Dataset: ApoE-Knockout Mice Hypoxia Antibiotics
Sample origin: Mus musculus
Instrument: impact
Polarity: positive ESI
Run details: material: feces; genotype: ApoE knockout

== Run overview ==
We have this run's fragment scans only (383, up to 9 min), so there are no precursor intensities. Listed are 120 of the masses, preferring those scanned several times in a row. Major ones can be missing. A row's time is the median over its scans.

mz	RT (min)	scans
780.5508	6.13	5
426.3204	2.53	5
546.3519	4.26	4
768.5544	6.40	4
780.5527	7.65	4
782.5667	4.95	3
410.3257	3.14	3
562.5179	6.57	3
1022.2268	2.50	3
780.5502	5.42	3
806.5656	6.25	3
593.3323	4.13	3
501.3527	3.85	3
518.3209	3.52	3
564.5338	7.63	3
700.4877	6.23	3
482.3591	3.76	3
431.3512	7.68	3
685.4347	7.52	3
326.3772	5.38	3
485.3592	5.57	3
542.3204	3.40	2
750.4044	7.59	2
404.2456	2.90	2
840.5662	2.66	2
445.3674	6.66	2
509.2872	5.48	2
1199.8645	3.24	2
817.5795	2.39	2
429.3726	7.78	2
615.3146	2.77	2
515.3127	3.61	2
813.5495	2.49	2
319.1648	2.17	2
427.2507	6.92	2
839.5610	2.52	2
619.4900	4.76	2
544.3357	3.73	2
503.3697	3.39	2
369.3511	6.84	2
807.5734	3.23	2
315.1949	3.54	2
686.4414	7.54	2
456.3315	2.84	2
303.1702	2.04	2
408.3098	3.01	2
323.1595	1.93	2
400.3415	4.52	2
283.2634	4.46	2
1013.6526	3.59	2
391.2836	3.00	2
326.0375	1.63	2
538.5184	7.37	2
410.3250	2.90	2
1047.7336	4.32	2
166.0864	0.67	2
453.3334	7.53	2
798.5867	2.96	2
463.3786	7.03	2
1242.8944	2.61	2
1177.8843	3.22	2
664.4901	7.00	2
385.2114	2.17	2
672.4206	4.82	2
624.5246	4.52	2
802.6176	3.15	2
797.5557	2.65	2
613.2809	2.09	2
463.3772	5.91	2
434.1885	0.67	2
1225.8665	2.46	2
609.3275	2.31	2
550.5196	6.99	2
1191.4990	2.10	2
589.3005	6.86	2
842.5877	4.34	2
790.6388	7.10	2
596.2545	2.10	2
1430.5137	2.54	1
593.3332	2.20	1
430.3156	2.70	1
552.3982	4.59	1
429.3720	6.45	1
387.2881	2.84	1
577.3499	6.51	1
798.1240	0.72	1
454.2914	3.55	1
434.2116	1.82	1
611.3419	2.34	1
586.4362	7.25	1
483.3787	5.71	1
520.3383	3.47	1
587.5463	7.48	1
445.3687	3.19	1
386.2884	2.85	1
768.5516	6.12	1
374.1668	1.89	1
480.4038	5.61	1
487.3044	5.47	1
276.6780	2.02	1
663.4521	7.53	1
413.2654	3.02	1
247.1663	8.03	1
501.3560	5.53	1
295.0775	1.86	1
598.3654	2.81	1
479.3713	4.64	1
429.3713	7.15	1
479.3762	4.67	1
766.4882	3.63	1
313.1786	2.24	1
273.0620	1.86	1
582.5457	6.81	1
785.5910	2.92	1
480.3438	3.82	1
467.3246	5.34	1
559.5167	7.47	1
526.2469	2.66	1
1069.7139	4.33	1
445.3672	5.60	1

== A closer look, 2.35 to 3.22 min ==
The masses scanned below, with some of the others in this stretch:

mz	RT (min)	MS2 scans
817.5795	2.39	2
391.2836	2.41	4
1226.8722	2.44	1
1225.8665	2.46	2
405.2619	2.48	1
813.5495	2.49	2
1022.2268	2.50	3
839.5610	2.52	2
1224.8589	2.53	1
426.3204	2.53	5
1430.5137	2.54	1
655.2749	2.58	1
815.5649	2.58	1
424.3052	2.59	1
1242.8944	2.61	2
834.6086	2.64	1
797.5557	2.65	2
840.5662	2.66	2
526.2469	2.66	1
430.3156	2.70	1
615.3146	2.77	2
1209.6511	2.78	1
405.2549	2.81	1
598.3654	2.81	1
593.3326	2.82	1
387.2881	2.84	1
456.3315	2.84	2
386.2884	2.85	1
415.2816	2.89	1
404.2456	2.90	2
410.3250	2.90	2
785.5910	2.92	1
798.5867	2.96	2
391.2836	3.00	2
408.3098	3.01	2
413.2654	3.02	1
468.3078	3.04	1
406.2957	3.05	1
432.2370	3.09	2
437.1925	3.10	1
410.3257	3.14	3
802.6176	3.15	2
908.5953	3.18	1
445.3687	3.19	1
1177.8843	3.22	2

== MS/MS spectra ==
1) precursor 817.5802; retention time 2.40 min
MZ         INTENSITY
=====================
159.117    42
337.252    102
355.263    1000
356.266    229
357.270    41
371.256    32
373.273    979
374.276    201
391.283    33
Ion formula C48H81O10+; adduct and structure open.
Peaks: 159.117 = C12H15+; 337.252 = C24H33O+; 355.263 = C24H35O2+; 373.273 = C24H37O3+

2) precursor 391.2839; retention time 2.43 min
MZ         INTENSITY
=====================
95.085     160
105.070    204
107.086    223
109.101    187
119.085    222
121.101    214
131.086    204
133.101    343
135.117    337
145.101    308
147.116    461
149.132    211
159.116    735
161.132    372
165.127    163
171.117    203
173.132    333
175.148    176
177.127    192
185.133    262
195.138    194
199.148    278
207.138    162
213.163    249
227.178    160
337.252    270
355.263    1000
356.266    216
Ion formula C24H39O4+; adduct and structure open. Class: Steroids and steroid derivatives.
Peaks: 95.085 = C7H11+; 105.070 = C8H9+; 107.086 = C8H11+; 109.101 = C8H13+; 119.085 = C9H11+; 121.101 = C9H13+; 131.086 = C10H11+; 133.101 = C10H13+; 135.117 = C10H15+; 145.101 = C11H13+; 147.116 = C11H15+; 149.132 = C11H17+; 159.116 = C12H15+; 161.132 = C12H17+; 165.127 = C11H17O+; 171.117 = C13H15+; 173.132 = C13H17+; 175.148 = C13H19+; 177.127 = C12H17O+; 185.133 = C14H17+; 195.138 = C12H19O2+; 199.148 = C15H19+; 207.138 = C13H19O2+; 213.163 = C16H21+; 227.178 = C17H23+; 337.252 = C24H33O+ (loss of 3 H2O); 355.263 = C24H35O2+ (loss of 2 H2O)

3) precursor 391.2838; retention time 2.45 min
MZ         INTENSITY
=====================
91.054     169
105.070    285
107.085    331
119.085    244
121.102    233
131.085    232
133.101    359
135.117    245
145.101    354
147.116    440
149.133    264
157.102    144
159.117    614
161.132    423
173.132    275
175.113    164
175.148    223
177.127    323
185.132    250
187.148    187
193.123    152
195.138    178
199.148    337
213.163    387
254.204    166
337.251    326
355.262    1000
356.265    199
Ion formula C24H39O4+; adduct and structure open.
Peaks: 91.054 = C7H7+; 105.070 = C8H9+; 107.085 = C8H11+; 119.085 = C9H11+; 121.102 = C9H13+; 131.085 = C10H11+; 133.101 = C10H13+; 135.117 = C10H15+; 145.101 = C11H13+; 147.116 = C11H15+; 149.133 = C11H17+; 157.102 = C12H13+; 159.117 = C12H15+; 161.132 = C12H17+; 173.132 = C13H17+; 175.148 = C13H19+; 177.127 = C12H17O+; 185.132 = C14H17+; 187.148 = C14H19+; 193.123 = C12H17O2+; 195.138 = C12H19O2+; 199.148 = C15H19+; 213.163 = C16H21+; 254.204 = C19H26+•; 337.251 = C24H33O+ (loss of 3 H2O); 355.262 = C24H35O2+ (loss of 2 H2O)

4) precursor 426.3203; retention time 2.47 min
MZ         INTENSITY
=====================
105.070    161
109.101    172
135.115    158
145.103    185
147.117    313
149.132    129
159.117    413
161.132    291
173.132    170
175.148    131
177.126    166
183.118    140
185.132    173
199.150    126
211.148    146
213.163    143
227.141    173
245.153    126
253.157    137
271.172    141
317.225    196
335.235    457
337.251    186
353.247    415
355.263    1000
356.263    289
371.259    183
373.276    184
Level 3: C24H40O5 | [M+NH4]+ | cholic acid or isomer | C(CC(C)C1CCC2C3C(O)CC4CC(O)CCC4(C)C3CC(O)C12C)C(=O)O.
Peaks: 105.070 = C8H9+; 109.101 = C8H13+; 147.117 = C11H15+; 159.117 = C12H15+; 161.132 = C12H17+; 173.132 = C13H17+; 175.148 = C13H19+; 185.132 = C14H17+; 211.148 = C16H19+; 213.163 = C16H21+; 337.251 = C24H33O+; 355.263 = C24H35O2+

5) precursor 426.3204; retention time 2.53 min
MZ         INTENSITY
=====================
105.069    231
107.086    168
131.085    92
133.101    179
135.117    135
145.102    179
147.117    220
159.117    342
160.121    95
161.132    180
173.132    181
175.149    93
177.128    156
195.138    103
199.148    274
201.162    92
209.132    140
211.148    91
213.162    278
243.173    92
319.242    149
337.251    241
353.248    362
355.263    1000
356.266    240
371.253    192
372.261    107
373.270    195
Muricholic acid, CC(CCC(=O)O)C1CCC2C3C(O)C(O)C4CC(O)CCC4(C)C3CCC12C or a close isomer (C24H40O5, [M+NH4]+). Class: Steroids and steroid derivatives.
Peaks: 105.069 = C8H9+; 107.086 = C8H11+; 131.085 = C10H11+; 133.101 = C10H13+; 135.117 = C10H15+; 145.102 = C11H13+; 147.117 = C11H15+; 159.117 = C12H15+; 161.132 = C12H17+; 173.132 = C13H17+; 175.149 = C13H19+; 177.128 = C12H17O+; 195.138 = C12H19O2+; 199.148 = C15H19+; 209.132 = C16H17+; 211.148 = C16H19+; 337.251 = C24H33O+; 355.263 = C24H35O2+
Structure candidates for C24H40O5 [M+NH4]+, most likely first: Muricholic acid, CC(CCC(=O)O)C1CCC2C3C(O)C(O)C4CC(O)CCC4(C)C3CCC12C, p=0.48; 3beta,5alpha,6beta-Trihydroxycholan-24-oic Acid, CC(CCC(=O)O)C1CCC2C3CC(O)C4(O)CC(O)CCC4(C)C3CCC12C, p=0.06; 3a,4b,7a-trihydroxy-5b-cholanoic acid, CC(CCC(=O)O)C1CCC2C3C(O)CC4C(O)C(O)CCC4(C)C3CCC12C, p=0.06; CC(CCC(=O)O)C1CCC2C3C(O)CC4CC(O)CCC4(C)C3C(O)CC12C, p=0.05; cholic acid, CC(CCC(=O)O)C1CCC2C3C(O)CC4CC(O)CCC4(C)C3CC(O)C12C, p=0.05; something else, p=0.30

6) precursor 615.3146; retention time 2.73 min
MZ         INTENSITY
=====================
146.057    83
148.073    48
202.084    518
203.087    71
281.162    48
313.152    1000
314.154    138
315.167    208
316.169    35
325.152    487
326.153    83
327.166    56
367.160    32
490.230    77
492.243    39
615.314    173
[M+Na]+ of C33H44N4O6, probably Urobilinogen, CCC1=C(C)C(Cc2[nH]c(Cc3[nH]c(CC4NC(=O)C(C)=C4CC)c(C)c3CCC(=O)O)c(CCC(=O)O)c2C)NC1=O.
Peaks: 148.073 = C7H11NNaO+; 202.084 = C10H13NNaO2+; 490.230 = C26H33N3NaO5+; 615.314 = precursor
Structure candidates for C33H44N4O6 [M+Na]+, most likely first: Urobilinogen, CCC1=C(C)C(Cc2[nH]c(Cc3[nH]c(CC4NC(=O)C(C)=C4CC)c(C)c3CCC(=O)O)c(CCC(=O)O)c2C)NC1=O, p=0.71; CCC1=C(C)C(Cc2[nH]c(Cc3[nH]c(CC4NC(=O)C(CC)=C4C)c(C)c3CCC(=O)O)c(CCC(=O)O)c2C)NC1=O, p=0.08; something else, p=0.21

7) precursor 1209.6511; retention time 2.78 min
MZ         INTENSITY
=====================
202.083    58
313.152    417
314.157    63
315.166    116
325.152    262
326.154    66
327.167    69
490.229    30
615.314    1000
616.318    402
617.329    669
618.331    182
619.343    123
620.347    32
Ion formula probably C66H88N8NaO12+. What was isolated is the M+2 isotope of that ion.

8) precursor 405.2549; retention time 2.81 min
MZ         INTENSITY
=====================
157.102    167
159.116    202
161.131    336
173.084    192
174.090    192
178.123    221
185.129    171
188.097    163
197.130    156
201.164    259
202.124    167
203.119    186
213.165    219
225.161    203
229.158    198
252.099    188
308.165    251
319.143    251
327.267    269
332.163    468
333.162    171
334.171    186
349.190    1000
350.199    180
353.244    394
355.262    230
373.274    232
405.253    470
No confident match or formula.

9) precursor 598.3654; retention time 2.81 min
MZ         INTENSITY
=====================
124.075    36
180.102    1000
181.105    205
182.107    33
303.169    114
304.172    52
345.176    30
Candidate ion formulas, none certain: C28H53N3NaO9+, score 0.13.

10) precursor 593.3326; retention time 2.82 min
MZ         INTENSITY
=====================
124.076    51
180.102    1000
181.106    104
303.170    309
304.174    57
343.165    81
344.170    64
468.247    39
Elutes with scan 6, and the two masses fit one molecule, C33H44N4O6, as [M+Na]+ there and [M+H]+ here. [M+H]+ of C33H44N4O6; best candidate, uncertain: Urobilinogen, CCC1=C(C)C(Cc2[nH]c(Cc3[nH]c(CC4NC(=O)C(C)=C4CC)c(C)c3CCC(=O)O)c(CCC(=O)O)c2C)NC1=O.
Peaks: 124.076 = C7H10NO+; 180.102 = C10H14NO2+; 303.170 = C17H23N2O3+; 343.165 = C19H23N2O4+
Structure candidates for C33H44N4O6 [M+H]+, most likely first: Urobilinogen, CCC1=C(C)C(Cc2[nH]c(Cc3[nH]c(CC4NC(=O)C(C)=C4CC)c(C)c3CCC(=O)O)c(CCC(=O)O)c2C)NC1=O, p=0.65; CCC1=C(C)C(Cc2[nH]c(Cc3[nH]c(CC4NC(=O)C(CC)=C4C)c(C)c3CCC(=O)O)c(CCC(=O)O)c2C)NC1=O, p=0.06; something else, p=0.29

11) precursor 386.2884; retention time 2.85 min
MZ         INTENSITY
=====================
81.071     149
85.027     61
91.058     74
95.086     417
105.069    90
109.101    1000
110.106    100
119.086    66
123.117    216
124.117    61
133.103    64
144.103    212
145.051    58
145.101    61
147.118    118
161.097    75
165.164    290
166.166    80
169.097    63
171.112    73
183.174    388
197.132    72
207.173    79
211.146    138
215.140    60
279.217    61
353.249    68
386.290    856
Ion formula probably C21H40NO5+.
Peaks: 95.086 = C7H11+; 109.101 = C8H13+; 119.086 = C9H11+; 123.117 = C9H15+; 144.103 = C7H14NO2+; 145.101 = C11H13+; 161.097 = C11H13O+; 165.164 = C12H21+; 183.174 = C12H23O+; 197.132 = C15H17+; 279.217 = C14H31O5+; 386.290 = precursor

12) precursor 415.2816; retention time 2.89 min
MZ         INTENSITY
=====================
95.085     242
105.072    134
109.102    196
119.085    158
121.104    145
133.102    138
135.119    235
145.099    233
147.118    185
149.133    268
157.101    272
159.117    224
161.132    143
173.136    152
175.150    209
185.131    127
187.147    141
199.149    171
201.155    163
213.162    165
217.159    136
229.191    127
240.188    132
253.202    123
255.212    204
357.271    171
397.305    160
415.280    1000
Likely formula C24H40O4 ([M+Na]+, ion C24H40NaO4+).
Peaks: 95.085 = C7H11+; 109.102 = C8H13+; 119.085 = C9H11+; 133.102 = C10H13+; 147.118 = C11H15+; 149.133 = C11H17+; 157.101 = C12H13+; 159.117 = C12H15+; 161.132 = C12H17+; 187.147 = C14H19+; 199.149 = C15H19+; 217.159 = C15H21O+; 255.212 = C19H27+; 415.280 = precursor
Structure candidates for C24H40O4 [M+Na]+, most likely first: COC(=O)CC(C)C1CCC2C3C(O)CC4CC(O)CCC4(C)C3CCC12C, p=0.15; Deoxycholic acid, CC(CCC(=O)O)C1CCC2C3CCC4CC(O)CCC4(C)C3CC(O)C12C, p=0.05; ChenoDeoxyCholic acid, CC(CCC(=O)O)C1CCC2C3C(O)CC4CC(O)CCC4(C)C3CCC12C, p=0.05; something else, p=0.75

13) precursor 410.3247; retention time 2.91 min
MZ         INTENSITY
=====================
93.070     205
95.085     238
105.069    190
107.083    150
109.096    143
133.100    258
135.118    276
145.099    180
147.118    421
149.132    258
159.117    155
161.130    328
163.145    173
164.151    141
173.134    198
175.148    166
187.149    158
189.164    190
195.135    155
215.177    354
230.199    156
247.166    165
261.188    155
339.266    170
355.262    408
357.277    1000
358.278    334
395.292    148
Elutes with scan 12, and together they fit one molecule, C24H40O4, as [M+Na]+ there and [M+NH4]+ here. The ion is then C24H44NO4+.

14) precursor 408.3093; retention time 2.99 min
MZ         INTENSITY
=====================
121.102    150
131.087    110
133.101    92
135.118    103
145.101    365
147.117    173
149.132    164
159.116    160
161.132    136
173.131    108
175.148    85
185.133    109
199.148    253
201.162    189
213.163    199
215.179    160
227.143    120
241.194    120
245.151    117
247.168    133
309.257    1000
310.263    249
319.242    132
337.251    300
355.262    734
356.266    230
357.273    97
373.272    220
[M+NH4]+ of C24H38O4; best candidate, uncertain: 12-Ketolithocholic acid, CC(CCC(=O)O)C1CCC2C3CCC4CC(O)CCC4(C)C3CC(=O)C12C.
Peaks: 121.102 = C9H13+; 133.101 = C10H13+; 145.101 = C11H13+; 147.117 = C11H15+; 149.132 = C11H17+; 159.116 = C12H15+; 161.132 = C12H17+; 173.131 = C13H17+; 175.148 = C13H19+; 185.133 = C14H17+; 199.148 = C15H19+; 213.163 = C16H21+; 215.179 = C16H23+; 247.168 = C16H23O2+; 309.257 = C23H33+; 319.242 = C24H31+; 337.251 = C24H33O+; 355.262 = C24H35O2+ (loss of 2 H2O + NH3); 373.272 = C24H37O3+ (loss of H2O + NH3)
Structure candidates for C24H38O4 [M+NH4]+, most likely first: 12-Ketolithocholic acid, CC(CCC(=O)O)C1CCC2C3CCC4CC(O)CCC4(C)C3CC(=O)C12C, p=0.56; 7beta-Hydroxy-12-oxo-5beta-cholan-24-oic Acid, CC(CCC(=O)O)C1CCC2C3C(O)CC4CCCCC4(C)C3CC(=O)C12C, p=0.07; 3a,7k-chenodeoxy-cholic-acid, CC(CCC(=O)O)C1CCC2C3C(=O)CC4CC(O)CCC4(C)C3CCC12C, p=0.06; something else, p=0.31

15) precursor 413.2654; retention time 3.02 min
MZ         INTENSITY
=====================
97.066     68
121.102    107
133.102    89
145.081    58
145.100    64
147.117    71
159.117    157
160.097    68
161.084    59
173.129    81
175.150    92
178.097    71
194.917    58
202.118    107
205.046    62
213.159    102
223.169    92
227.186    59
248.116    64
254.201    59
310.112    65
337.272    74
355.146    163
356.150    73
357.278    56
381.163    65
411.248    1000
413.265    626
Appears at about the same time as scan 14, and the two masses fit one molecule, C24H38O4, as [M+NH4]+ there and [M+Na]+ here. So this ion is probably C24H38NaO4+.

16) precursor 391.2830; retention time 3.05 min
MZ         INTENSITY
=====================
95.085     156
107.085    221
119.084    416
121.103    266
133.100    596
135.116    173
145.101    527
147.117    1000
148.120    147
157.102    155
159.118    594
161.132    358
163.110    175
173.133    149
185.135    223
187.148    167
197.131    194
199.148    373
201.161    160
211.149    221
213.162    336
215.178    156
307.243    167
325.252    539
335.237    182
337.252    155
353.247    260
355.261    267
Comes out with scan 14, and together they fit one molecule, C24H38O4, as [M+NH4]+ there and [M+H]+ here. Likely 12-Ketolithocholic acid, CC(CCC(=O)O)C1CCC2C3CCC4CC(O)CCC4(C)C3CC(=O)C12C or a close isomer (C24H38O4, [M+H]+).
Peaks: 95.085 = C7H11+; 107.085 = C8H11+; 133.100 = C10H13+; 135.116 = C10H15+; 145.101 = C11H13+; 147.117 = C11H15+; 157.102 = C12H13+; 161.132 = C12H17+; 173.133 = C13H17+; 187.148 = C14H19+; 199.148 = C15H19+; 211.149 = C16H19+; 307.243 = C23H31+; 325.252 = C23H33O+; 337.252 = C24H33O+ (loss of 3 H2O); 355.261 = C24H35O2+ (loss of 2 H2O)
Structure candidates for C24H38O4 [M+H]+, most likely first: 12-Ketolithocholic acid, CC(CCC(=O)O)C1CCC2C3CCC4CC(O)CCC4(C)C3CC(=O)C12C, p=0.50; 7beta-Hydroxy-12-oxo-5beta-cholan-24-oic Acid, CC(CCC(=O)O)C1CCC2C3C(O)CC4CCCCC4(C)C3CC(=O)C12C, p=0.04; something else, p=0.46

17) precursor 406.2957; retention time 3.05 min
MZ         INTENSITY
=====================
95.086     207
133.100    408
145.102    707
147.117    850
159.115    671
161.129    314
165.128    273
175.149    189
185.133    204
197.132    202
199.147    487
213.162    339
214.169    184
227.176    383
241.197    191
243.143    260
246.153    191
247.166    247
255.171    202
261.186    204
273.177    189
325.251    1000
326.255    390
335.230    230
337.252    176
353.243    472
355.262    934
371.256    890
Ion formula C24H40NO4+; adduct and structure open. This scan alone may not settle the call.

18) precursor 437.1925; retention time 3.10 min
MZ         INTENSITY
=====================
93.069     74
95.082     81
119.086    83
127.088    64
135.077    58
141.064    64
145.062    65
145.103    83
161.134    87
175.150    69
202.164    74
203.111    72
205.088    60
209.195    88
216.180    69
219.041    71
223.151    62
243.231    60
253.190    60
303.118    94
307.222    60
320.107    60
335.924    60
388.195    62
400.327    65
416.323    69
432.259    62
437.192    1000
Ion formula probably C24H30NaO6+. This scan alone may not settle the call.

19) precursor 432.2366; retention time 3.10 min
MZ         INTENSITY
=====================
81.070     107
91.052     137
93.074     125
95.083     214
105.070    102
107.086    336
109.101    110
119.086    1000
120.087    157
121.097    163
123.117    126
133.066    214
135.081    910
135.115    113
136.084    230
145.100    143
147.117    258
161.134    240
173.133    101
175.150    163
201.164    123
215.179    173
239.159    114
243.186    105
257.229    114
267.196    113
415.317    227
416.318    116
Ion formula probably C24H34NO6+.
Peaks: 81.070 = C6H9+; 105.070 = C8H9+; 107.086 = C8H11+; 109.101 = C8H13+; 119.086 = C9H11+; 123.117 = C9H15+; 135.081 = C9H11O+; 147.117 = C11H15+; 173.133 = C13H17+; 201.164 = C15H21+; 215.179 = C16H23+; 267.196 = C16H27O3+

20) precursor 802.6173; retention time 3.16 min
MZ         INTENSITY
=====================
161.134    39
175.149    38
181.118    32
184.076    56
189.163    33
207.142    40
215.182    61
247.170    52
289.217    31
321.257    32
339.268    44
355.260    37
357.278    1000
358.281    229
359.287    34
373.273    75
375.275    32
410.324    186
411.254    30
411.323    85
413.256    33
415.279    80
Tentatively Deoxycholic acid, CC(CCC(=O)O)C1CCC2C3CCC4CC(O)CCC4(C)C3CC(O)C12C or a related isomer (C24H40O4, [2M+NH4]+). Class: Steroids and steroid derivatives. This ion alone may not settle the call.
Peaks: 184.076 = C12H10NO+; 247.170 = C16H23O2+; 339.268 = C24H35O+; 357.278 = C24H37O2+; 373.273 = C24H37O3+; 410.324 = C24H44NO4+

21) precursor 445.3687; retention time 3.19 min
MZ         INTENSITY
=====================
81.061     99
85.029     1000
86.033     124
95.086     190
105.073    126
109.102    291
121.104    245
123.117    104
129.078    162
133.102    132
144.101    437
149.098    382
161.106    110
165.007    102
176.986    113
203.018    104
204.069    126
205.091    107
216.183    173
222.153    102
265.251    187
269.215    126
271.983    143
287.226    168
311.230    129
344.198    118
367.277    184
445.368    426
By mass alone: 161.106 C10H13N2+, 133.102 C10H13+, 123.117 C9H15+, 109.102 C8H13+, 95.086 C7H11+.

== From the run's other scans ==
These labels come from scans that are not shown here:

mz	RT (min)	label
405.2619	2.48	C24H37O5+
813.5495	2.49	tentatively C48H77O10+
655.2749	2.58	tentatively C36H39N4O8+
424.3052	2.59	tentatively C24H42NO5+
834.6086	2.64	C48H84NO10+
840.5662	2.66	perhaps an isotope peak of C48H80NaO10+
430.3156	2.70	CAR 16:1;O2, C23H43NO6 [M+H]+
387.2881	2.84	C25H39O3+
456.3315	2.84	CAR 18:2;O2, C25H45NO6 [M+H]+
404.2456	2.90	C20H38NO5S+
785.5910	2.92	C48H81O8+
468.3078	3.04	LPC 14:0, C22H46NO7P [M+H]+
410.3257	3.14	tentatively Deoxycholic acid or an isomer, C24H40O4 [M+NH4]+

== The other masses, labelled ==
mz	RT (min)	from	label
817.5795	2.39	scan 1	C48H81O10+
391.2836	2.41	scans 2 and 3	C24H39O4+
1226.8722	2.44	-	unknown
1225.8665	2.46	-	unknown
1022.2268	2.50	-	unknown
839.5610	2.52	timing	probably [2M+Na]+ of the molecule that gives 426.3204 (Muricholic acid or an isomer)
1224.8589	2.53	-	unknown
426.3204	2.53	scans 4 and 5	Muricholic acid or an isomer, C24H40O5 [M+NH4]+
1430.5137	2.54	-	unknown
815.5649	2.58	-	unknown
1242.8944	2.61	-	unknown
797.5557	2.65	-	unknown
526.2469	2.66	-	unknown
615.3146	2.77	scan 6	likely Urobilinogen, C33H44N4O6 [M+Na]+
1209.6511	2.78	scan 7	perhaps an isotope peak of C66H88N8NaO12+
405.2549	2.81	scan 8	unknown
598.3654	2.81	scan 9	unknown
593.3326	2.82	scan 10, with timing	probably [M+H]+ of the molecule that gives 615.3146 (likely Urobilinogen)
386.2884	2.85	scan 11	tentatively C21H40NO5+
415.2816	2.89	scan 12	probably C24H40O4 [M+Na]+
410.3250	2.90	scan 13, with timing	probably [M+NH4]+ of the molecule that gives 415.2816 (C24H40O4)
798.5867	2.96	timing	probably [2M+NH4]+ of the molecule that gives 391.2836 (likely 12-Ketolithocholic acid or an isomer)
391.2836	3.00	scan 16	likely 12-Ketolithocholic acid or an isomer, C24H38O4 [M+H]+
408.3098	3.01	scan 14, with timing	probably [M+NH4]+ of the molecule that gives 391.2836 (likely 12-Ketolithocholic acid or an isomer)
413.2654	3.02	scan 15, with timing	probably [M+Na]+ of the molecule that gives 391.2836 (likely 12-Ketolithocholic acid or an isomer)
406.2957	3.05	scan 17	probably C24H40NO4+
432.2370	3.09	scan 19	tentatively C24H34NO6+
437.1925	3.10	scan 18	tentatively C24H30NaO6+
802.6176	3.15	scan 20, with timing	probably [2M+NH4]+ of the molecule that gives 410.3257 (tentatively Deoxycholic acid or an isomer)
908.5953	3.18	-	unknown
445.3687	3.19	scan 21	unknown
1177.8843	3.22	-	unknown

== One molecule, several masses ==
- At 2.53 min, 2 masses probably come from one molecule, Muricholic acid or an isomer (C24H40O5): 426.3204 [M+NH4]+ and 839.5610 [2M+Na]+.
- At 2.77 min, 2 masses probably come from one molecule, likely Urobilinogen (C33H44N4O6): 615.3146 [M+Na]+ and 593.3326 [M+H]+.
- At 2.89 min, 2 masses probably come from one molecule, C24H40O4: 415.2816 [M+Na]+ and 410.3250 [M+NH4]+.
- At 3.00 min, 4 masses probably come from one molecule, likely 12-Ketolithocholic acid or an isomer (C24H38O4): 391.2836 [M+H]+, 413.2654 [M+Na]+, 408.3098 [M+NH4]+ and 798.5867 [2M+NH4]+.
- At 3.14 min, 2 masses probably come from one molecule, tentatively Deoxycholic acid or an isomer (C24H40O4): 410.3257 [M+NH4]+ and 802.6176 [2M+NH4]+.